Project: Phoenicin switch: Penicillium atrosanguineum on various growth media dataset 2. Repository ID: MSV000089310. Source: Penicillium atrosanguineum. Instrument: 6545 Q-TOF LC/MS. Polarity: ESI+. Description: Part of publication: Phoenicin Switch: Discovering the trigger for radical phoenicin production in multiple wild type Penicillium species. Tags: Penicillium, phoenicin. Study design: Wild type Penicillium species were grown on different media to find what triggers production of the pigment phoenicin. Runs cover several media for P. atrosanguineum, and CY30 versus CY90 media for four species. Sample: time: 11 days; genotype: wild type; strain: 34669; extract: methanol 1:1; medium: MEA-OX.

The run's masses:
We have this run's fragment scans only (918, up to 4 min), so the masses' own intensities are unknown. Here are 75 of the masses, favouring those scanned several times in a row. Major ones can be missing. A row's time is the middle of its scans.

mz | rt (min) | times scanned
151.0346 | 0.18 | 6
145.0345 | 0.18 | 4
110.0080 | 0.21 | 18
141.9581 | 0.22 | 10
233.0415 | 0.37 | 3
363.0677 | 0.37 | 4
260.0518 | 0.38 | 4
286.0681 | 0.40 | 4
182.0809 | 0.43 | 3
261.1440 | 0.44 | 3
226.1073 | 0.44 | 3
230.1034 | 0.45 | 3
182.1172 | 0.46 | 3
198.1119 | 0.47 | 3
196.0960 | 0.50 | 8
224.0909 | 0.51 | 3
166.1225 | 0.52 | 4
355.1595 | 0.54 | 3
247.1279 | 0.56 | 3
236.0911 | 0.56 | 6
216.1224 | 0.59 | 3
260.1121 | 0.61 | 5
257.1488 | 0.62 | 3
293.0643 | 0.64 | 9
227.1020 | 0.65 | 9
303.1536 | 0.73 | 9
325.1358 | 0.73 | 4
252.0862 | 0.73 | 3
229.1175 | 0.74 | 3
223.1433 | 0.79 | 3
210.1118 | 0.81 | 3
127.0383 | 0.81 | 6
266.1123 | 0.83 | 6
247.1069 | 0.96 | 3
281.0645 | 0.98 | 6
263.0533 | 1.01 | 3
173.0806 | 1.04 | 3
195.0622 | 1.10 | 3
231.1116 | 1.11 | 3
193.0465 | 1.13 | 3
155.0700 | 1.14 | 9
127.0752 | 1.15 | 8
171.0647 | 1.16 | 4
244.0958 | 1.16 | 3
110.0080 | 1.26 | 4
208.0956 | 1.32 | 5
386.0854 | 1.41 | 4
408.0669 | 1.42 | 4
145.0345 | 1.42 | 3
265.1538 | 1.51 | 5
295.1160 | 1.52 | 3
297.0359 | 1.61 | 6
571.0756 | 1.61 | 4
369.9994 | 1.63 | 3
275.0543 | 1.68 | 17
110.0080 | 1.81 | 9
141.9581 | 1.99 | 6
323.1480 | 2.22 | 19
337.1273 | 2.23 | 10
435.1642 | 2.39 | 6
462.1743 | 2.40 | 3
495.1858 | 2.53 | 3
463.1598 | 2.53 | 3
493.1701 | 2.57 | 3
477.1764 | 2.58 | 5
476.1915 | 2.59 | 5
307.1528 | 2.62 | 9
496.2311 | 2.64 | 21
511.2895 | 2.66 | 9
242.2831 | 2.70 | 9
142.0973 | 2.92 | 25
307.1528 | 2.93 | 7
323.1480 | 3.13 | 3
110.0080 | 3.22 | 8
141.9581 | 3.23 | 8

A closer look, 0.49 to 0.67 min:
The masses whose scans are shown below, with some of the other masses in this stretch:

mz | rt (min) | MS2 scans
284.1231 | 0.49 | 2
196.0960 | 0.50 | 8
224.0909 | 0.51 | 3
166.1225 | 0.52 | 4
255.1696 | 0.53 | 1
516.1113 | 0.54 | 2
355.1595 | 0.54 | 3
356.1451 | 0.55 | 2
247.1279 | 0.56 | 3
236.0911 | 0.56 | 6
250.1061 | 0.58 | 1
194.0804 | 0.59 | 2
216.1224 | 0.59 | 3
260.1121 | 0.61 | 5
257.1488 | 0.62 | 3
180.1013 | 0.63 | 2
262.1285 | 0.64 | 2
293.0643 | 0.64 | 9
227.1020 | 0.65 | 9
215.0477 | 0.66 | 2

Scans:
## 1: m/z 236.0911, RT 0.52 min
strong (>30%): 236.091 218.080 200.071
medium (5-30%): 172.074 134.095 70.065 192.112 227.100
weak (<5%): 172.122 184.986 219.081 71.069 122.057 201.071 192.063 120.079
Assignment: Ion C12H14NO4+, likely [M+H]+ of C12H13NO4; structure open.
Chance of each structure for C12H13NO4 [M+H]+:
- CC1(C)CC(=O)c2cc(C(=O)O)c(=O)[nH]c2C1 0.24
- 8-hydroxy-4-(1-hydroxyethyl)quinoline-2-carboxylic acid, CC(O)c1cc(C(=O)O)nc2c1C=CCC2O 0.15
- 11-Hydroxyvermelhotin, CC(O)CC1=CC=CC(=C2C(=O)CNC2=O)O1 0.05
- none of these 0.56
Peak assignments:
- 70.065: C4H8N+
- 134.095: C9H12N+
- 172.074: C11H10NO+ (loss of CH2O2 + H2O)
- 200.071: C12H10NO2+ (loss of 2 H2O)
- 218.080: C12H12NO3+ (loss of H2O)
- 236.091: precursor

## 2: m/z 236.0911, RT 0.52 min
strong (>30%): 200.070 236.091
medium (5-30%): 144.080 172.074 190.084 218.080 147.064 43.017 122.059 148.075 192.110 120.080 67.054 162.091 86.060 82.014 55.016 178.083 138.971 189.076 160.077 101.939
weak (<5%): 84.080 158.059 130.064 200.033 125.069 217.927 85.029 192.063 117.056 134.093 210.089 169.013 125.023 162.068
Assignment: Ion C12H14NO4+, likely [M+H]+ of C12H13NO4; structure open.
Chance of each structure for C12H13NO4 [M+H]+:
- O=C1C=C2C3C4ON5C3CCC5C2(CC4O)O1 0.44
- 2,3-bis(hydroxymethyl)-1,5-dimethylindole-4,7-dione, CC1=CC(=O)c2c(c(CO)c(CO)n2C)C1=O 0.04
- 8-hydroxy-4-(1-hydroxyethyl)quinoline-2-carboxylic acid, CC(O)c1cc(C(=O)O)nc2c1C=CCC2O 0.04
- none of these 0.48
Peak assignments:
- 43.017: C2H3O+
- 55.016: C3H3O+
- 67.054: C5H7+
- 84.080: C5H10N+
- 85.029: C4H5O2+
- 86.060: C4H8NO+
- 120.080: C8H10N+
- 122.059: C7H8NO+
- 130.064: C9H8N+
- 144.080: C10H10N+ (loss of C2H4O4)
- 147.064: C6H11O4+ (loss of C6H3N)
- 148.075: C9H10NO+ (loss of C3H4O3)
- 158.059: C10H8NO+ (loss of C2H6O3)
- 160.077: C10H10NO+ (loss of C2H4O3)
- 162.091: C10H12NO+ (loss of C2H2O3)
- 172.074: C11H10NO+ (loss of CH2O2 + H2O)
- 190.084: C11H12NO2+ (loss of CH2O2)
- 200.070: C12H10NO2+ (loss of 2 H2O)
- 218.080: C12H12NO3+ (loss of H2O)
- 236.091: precursor

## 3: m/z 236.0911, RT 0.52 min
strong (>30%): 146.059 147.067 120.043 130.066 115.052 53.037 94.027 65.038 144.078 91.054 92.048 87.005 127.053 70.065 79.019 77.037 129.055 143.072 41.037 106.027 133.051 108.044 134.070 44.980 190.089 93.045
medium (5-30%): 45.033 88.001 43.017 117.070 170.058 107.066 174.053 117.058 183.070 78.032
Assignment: Ion C12H14NO4+, likely [M+H]+ of C12H13NO4; structure open.
Peak assignments:
- 41.037: C3H5+
- 43.017: C2H3O+
- 45.033: C2H5O+
- 53.037: C4H5+
- 65.038: C5H5+
- 70.065: C4H8N+
- 77.037: C6H5+
- 78.032: C5H4N+
- 79.019: C5H3O+
- 88.001: C2H2NO3+
- 91.054: C7H7+
- 92.048: C6H6N+
- 94.027: C5H4NO+
- 106.027: C6H4NO+
- 108.044: C6H6NO+
- 117.070: C9H9+
- 120.043: C7H6NO+
- 127.053: C10H7+
- 129.055: C6H9O3+
- 130.066: C9H8N+
- 133.051: C5H9O4+
- 146.059: C9H8NO+ (loss of C3H6O3)
- 174.053: C10H8NO2+ (loss of C2H6O2)

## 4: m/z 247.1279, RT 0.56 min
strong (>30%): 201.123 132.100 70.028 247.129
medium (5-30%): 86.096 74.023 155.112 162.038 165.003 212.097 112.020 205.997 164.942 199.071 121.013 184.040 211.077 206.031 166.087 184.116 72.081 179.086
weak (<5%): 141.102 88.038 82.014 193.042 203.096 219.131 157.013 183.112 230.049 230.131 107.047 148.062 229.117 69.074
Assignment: Ion C10H19N2O5+, likely [M+H]+ of C10H18N2O5; structure open.
Chance of each structure for C10H18N2O5 [M+H]+:
- beta-Aspartylleucine, CC(C)CC(NC(=O)CC(N)C(=O)O)C(=O)O 0.43
- Asp-Ile, CCC(C)C(NC(=O)C(N)CC(=O)O)C(=O)O 0.03
- none of these 0.54
Peak assignments:
- 70.028: C3H4NO+
- 72.081: C4H10N+
- 74.023: C2H4NO2+
- 86.096: C5H12N+
- 88.038: C3H6NO2+
- 121.013: C3H5O5+
- 132.100: C6H14NO2+
- 141.102: C7H13N2O+
- 162.038: C5H8NO5+ (loss of C5H11N)
- 166.087: C9H12NO2+
- 199.071: C8H11N2O4+
- 201.123: C9H17N2O3+ (loss of CH2O2)
- 247.129: precursor

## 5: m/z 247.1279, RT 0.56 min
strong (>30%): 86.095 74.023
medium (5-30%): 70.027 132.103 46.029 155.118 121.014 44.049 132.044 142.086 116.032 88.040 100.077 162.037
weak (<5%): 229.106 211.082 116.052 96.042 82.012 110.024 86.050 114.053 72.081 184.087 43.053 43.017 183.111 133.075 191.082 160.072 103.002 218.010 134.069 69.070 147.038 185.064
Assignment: Ion C10H19N2O5+, likely [M+H]+ of C10H18N2O5; structure open.
Chance of each structure for C10H18N2O5 [M+H]+:
- beta-Aspartylleucine, CC(C)CC(NC(=O)CC(N)C(=O)O)C(=O)O 0.50
- none of these 0.50
Peak assignments:
- 44.049: C2H6N+
- 46.029: CH4NO+
- 70.027: C3H4NO+
- 74.023: C2H4NO2+
- 86.095: C5H12N+
- 88.040: C3H6NO2+
- 96.042: C5H6NO+
- 100.077: C5H10NO+
- 110.024: C5H4NO2+
- 116.032: C4H6NO3+
- 121.014: C3H5O5+
- 132.044: C8H6NO+
- 132.103: C6H14NO2+
- 142.086: C7H12NO2+
- 155.118: C8H15N2O+ (loss of C2H4O4)
- 162.037: C5H8NO5+ (loss of C5H11N)

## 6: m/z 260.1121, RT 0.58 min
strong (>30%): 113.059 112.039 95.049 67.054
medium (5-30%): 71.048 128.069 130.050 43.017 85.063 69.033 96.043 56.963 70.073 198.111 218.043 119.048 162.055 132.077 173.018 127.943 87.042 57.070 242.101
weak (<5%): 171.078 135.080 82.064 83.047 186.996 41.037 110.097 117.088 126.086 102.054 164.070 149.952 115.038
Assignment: Tentative composition C11H18NO6+.
Peak assignments:
- 41.037: C3H5+
- 43.017: C2H3O+
- 57.070: C4H9+
- 67.054: C5H7+
- 69.033: C4H5O+
- 71.048: C4H7O+
- 82.064: C5H8N+
- 83.047: C5H7O+
- 85.063: C5H9O+
- 95.049: C6H7O+
- 96.043: C5H6NO+
- 112.039: C5H6NO2+
- 113.059: C6H9O2+
- 119.048: C8H7O+
- 128.069: C6H10NO2+
- 130.050: C5H8NO3+
- 135.080: C9H11O+
- 162.055: C9H8NO2+
- 198.111: C10H16NO3+ (loss of CH2O3)
- 242.101: C11H16NO5+ (loss of H2O)

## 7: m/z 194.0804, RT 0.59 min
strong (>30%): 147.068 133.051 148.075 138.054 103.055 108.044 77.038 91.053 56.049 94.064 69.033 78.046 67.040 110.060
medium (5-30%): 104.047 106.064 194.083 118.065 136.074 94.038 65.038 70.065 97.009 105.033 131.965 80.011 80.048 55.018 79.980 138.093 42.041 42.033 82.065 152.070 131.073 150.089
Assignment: Ion C10H12NO3+, likely [M+H]+ of C10H11NO3; structure open.
Peak assignments:
- 42.033: C2H4N+
- 55.018: C3H3O+
- 56.049: C3H6N+
- 65.038: C5H5+
- 69.033: C4H5O+
- 70.065: C4H8N+
- 77.038: C6H5+
- 80.011: C4H2NO+
- 80.048: C5H6N+
- 82.065: C5H8N+
- 91.053: C7H7+
- 94.064: C6H8N+
- 103.055: C8H7+ (loss of C2H5NO3)
- 105.033: C7H5O+ (loss of C3H7NO2)
- 106.064: C7H8N+ (loss of C3H4O3)
- 108.044: C6H6NO+ (loss of C4H6O2)
- 110.060: C6H8NO+ (loss of C4H4O2)
- 118.065: C8H8N+ (loss of C2H4O3)
- 136.074: C8H10NO+ (loss of C2H2O2)
- 138.054: C7H8NO2+ (loss of C3H4O)
- 148.075: C9H10NO+ (loss of CH2O2)
- 152.070: C8H10NO2+ (loss of C2H2O)

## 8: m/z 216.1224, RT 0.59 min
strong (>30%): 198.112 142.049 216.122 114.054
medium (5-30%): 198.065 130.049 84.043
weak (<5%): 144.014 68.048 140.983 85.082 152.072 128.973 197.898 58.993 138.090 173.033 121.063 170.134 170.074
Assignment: Ion C10H18NO4+, likely [M+H]+ of C10H17NO4; structure open.
Chance of each structure for C10H17NO4 [M+H]+:
- CC(C)(O)CCN1C(=O)CCC1C(=O)O 0.24
- 1-(5-hydroxypentyl)-5-oxopyrrolidine-2-carboxylic acid, O=C(O)C1CCC(=O)N1CCCCCO 0.06
- none of these 0.70
Peak assignments:
- 68.048: C4H6N+
- 84.043: C4H6NO+
- 114.054: C5H8NO2+
- 130.049: C5H8NO3+ (loss of C5H10O)
- 142.049: C6H8NO3+ (loss of C4H10O)
- 198.112: C10H16NO3+ (loss of H2O)
- 216.122: precursor

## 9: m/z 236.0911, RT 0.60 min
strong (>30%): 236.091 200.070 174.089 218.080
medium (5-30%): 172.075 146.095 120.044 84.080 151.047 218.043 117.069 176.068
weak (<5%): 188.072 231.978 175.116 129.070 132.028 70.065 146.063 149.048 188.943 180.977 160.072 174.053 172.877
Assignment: Ion C12H14NO4+, likely [M+H]+ of C12H13NO4; structure open.
Chance of each structure for C12H13NO4 [M+H]+:
- O=C1C=C2C3C4ON5C3CCC5C2(CC4O)O1 0.19
- none of these 0.81
Peak assignments:
- 70.065: C4H8N+
- 84.080: C5H10N+
- 117.069: C9H9+
- 120.044: C7H6NO+
- 129.070: C10H9+
- 132.028: C4H6NO4+
- 146.095: C10H12N+ (loss of C2H2O4)
- 172.075: C11H10NO+ (loss of CH2O2 + H2O)
- 174.089: C11H12NO+ (loss of CH2O3)
- 200.070: C12H10NO2+ (loss of 2 H2O)
- 218.080: C12H12NO3+ (loss of H2O)
- 236.091: precursor

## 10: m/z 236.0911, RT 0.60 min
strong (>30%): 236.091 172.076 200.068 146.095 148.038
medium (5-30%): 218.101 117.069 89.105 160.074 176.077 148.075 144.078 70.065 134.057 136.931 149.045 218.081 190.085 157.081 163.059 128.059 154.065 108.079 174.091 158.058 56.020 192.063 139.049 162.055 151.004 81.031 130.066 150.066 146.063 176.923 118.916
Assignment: Tentative composition C12H14NO4+.
Peak assignments:
- 70.065: C4H8N+
- 108.079: C7H10N+
- 117.069: C9H9+
- 130.066: C9H8N+
- 146.095: C10H12N+ (loss of C2H2O4)
- 148.038: C8H6NO2+ (loss of C4H8O2)
- 148.075: C9H10NO+ (loss of C3H4O3)
- 154.065: C11H8N+
- 158.058: C10H8NO+ (loss of C2H6O3)
- 160.074: C10H10NO+ (loss of C2H4O3)
- 162.055: C9H8NO2+ (loss of C3H6O2)
- 172.076: C11H10NO+ (loss of CH2O2 + H2O)
- 174.091: C11H12NO+ (loss of CH2O3)
- 190.085: C11H12NO2+ (loss of CH2O2)
- 192.063: C10H10NO3+ (loss of C2H4O)
- 200.068: C12H10NO2+ (loss of 2 H2O)
- 218.081: C12H12NO3+ (loss of H2O)
- 236.091: precursor

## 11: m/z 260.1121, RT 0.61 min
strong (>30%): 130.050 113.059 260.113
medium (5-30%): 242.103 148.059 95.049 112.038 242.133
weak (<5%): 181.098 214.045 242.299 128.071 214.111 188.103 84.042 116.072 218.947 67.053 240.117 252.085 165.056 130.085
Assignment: Ion C11H18NO6+, likely [M+H]+ of C11H17NO6; structure open.
Peak assignments:
- 95.049: C6H7O+
- 112.038: C5H6NO2+
- 113.059: C6H9O2+
- 130.050: C5H8NO3+
- 148.059: C5H10NO4+
- 242.103: C11H16NO5+ (loss of H2O)
- 260.113: precursor

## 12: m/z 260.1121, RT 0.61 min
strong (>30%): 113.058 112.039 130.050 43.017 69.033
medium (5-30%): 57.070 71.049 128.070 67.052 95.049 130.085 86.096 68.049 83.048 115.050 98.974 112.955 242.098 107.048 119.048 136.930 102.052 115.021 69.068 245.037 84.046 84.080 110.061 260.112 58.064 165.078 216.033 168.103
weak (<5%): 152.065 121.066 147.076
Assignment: Tentative composition C11H18NO6+.
Peak assignments:
- 43.017: C2H3O+
- 57.070: C4H9+
- 58.064: C3H8N+
- 67.052: C5H7+
- 68.049: C4H6N+
- 69.033: C4H5O+
- 69.068: C5H9+
- 71.049: C4H7O+
- 83.048: C5H7O+
- 84.046: C4H6NO+
- 84.080: C5H10N+
- 86.096: C5H12N+
- 95.049: C6H7O+
- 107.048: C7H7O+
- 110.061: C6H8NO+
- 112.039: C5H6NO2+
- 113.058: C6H9O2+
- 119.048: C8H7O+
- 121.066: C8H9O+
- 128.070: C6H10NO2+
- 130.050: C5H8NO3+
- 130.085: C6H12NO2+
- 168.103: C9H14NO2+ (loss of C2H4O4)
- 260.112: precursor

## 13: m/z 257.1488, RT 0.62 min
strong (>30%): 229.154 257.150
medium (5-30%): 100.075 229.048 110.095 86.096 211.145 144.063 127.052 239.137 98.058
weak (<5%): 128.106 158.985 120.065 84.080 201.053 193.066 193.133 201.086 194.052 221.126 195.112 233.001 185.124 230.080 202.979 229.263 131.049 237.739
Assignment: Ion C12H21N2O4+, likely [M+H]+ of C12H20N2O4; structure open. Class: Carboxylic acids and derivatives.
Peak assignments:
- 86.096: C5H12N+
- 98.058: C5H8NO+
- 100.075: C5H10NO+
- 110.095: C7H12N+
- 127.052: C10H7+
- 128.106: C7H14NO+
- 144.063: C6H10NO3+
- 211.145: C11H19N2O2+ (loss of CH2O2)
- 229.154: C11H21N2O3+ (loss of CO)
- 239.137: C12H19N2O3+ (loss of H2O)
- 257.150: precursor

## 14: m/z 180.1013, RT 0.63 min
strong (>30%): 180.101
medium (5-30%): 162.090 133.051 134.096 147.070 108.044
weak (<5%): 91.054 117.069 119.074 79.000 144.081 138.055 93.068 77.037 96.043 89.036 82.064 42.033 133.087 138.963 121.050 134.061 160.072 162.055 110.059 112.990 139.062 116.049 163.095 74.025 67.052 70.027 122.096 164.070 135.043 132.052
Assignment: Ion C10H14NO2+, likely [M+H]+ of C10H13NO2; structure open.
Peak assignments:
- 42.033: C2H4N+
- 70.027: C3H4NO+
- 74.025: C2H4NO2+
- 77.037: C6H5+
- 82.064: C5H8N+ (loss of C5H6O2)
- 91.054: C7H7+ (loss of C3H7NO2)
- 93.068: C7H9+ (loss of C3H5NO2)
- 96.043: C5H6NO+ (loss of C5H8O)
- 108.044: C6H6NO+ (loss of C4H8O)
- 110.059: C6H8NO+ (loss of C4H6O)
- 116.049: C8H6N+
- 117.069: C9H9+ (loss of CH5NO2)
- 122.096: C8H12N+ (loss of C2H2O2)
- 134.061: C8H8NO+ (loss of C2H6O)
- 134.096: C9H12N+ (loss of CH2O2)
- 135.043: C8H7O2+ (loss of C2H7N)
- 138.055: C7H8NO2+ (loss of C3H6)
- 144.081: C10H10N+ (loss of 2 H2O)
- 162.090: C10H12NO+ (loss of H2O)
- 164.070: C9H10NO2+ (loss of CH4)
- 180.101: precursor

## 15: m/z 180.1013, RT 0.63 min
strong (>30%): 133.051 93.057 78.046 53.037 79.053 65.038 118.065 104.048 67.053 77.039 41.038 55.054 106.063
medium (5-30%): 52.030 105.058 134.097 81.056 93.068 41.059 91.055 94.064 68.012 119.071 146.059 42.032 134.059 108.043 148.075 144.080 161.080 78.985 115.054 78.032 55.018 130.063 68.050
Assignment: Ion C10H14NO2+, likely [M+H]+ of C10H13NO2; structure open.
Chance of each structure for C10H13NO2 [M+H]+:
- fusaric acid, CCCCc1ccc(C(=O)O)nc1 0.17
- 6-cyclopentyl-1-hydroxypyridin-2-one, O=c1cccc(C2CCCC2)n1O 0.05
- CCC1CCc2occc2C1=NO 0.04
- none of these 0.74
Peak assignments:
- 41.038: C3H5+
- 42.032: C2H4N+
- 53.037: C4H5+
- 55.018: C3H3O+
- 55.054: C4H7+
- 65.038: C5H5+
- 67.053: C5H7+
- 68.012: C3H2NO+
- 68.050: C4H6N+
- 77.039: C6H5+
- 78.032: C5H4N+
- 79.053: C6H7+
- 91.055: C7H7+ (loss of C3H7NO2)
- 93.068: C7H9+ (loss of C3H5NO2)
- 94.064: C6H8N+ (loss of C4H6O2)
- 104.048: C7H6N+ (loss of C3H8O2)
- 108.043: C6H6NO+ (loss of C4H8O)
- 115.054: C9H7+
- 118.065: C8H8N+ (loss of C2H6O2)
- 130.063: C9H8N+
- 134.059: C8H8NO+ (loss of C2H6O)
- 134.097: C9H12N+ (loss of CH2O2)
- 144.080: C10H10N+ (loss of 2 H2O)
- 146.059: C9H8NO+
- 148.075: C9H10NO+ (loss of CH4O)

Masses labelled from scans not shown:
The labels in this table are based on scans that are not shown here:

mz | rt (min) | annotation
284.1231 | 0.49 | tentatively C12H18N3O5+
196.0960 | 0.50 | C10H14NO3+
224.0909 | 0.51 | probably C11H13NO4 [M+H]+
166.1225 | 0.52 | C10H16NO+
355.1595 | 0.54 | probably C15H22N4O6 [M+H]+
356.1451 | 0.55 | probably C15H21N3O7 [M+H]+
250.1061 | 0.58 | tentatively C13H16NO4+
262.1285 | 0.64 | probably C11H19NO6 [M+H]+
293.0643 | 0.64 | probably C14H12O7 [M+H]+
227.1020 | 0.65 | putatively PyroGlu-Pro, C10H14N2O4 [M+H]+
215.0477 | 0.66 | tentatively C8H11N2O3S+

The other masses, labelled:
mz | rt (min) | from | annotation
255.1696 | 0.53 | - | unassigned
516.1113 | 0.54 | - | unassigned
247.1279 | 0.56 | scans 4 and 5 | probably C10H18N2O5 [M+H]+
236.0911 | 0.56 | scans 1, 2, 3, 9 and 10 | probably C12H13NO4 [M+H]+
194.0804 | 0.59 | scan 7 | probably C10H11NO3 [M+H]+
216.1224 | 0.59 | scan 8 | probably C10H17NO4 [M+H]+
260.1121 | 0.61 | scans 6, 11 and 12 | probably C11H17NO6 [M+H]+
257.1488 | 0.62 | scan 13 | probably C12H20N2O4 [M+H]+
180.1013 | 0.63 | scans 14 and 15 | probably C10H13NO2 [M+H]+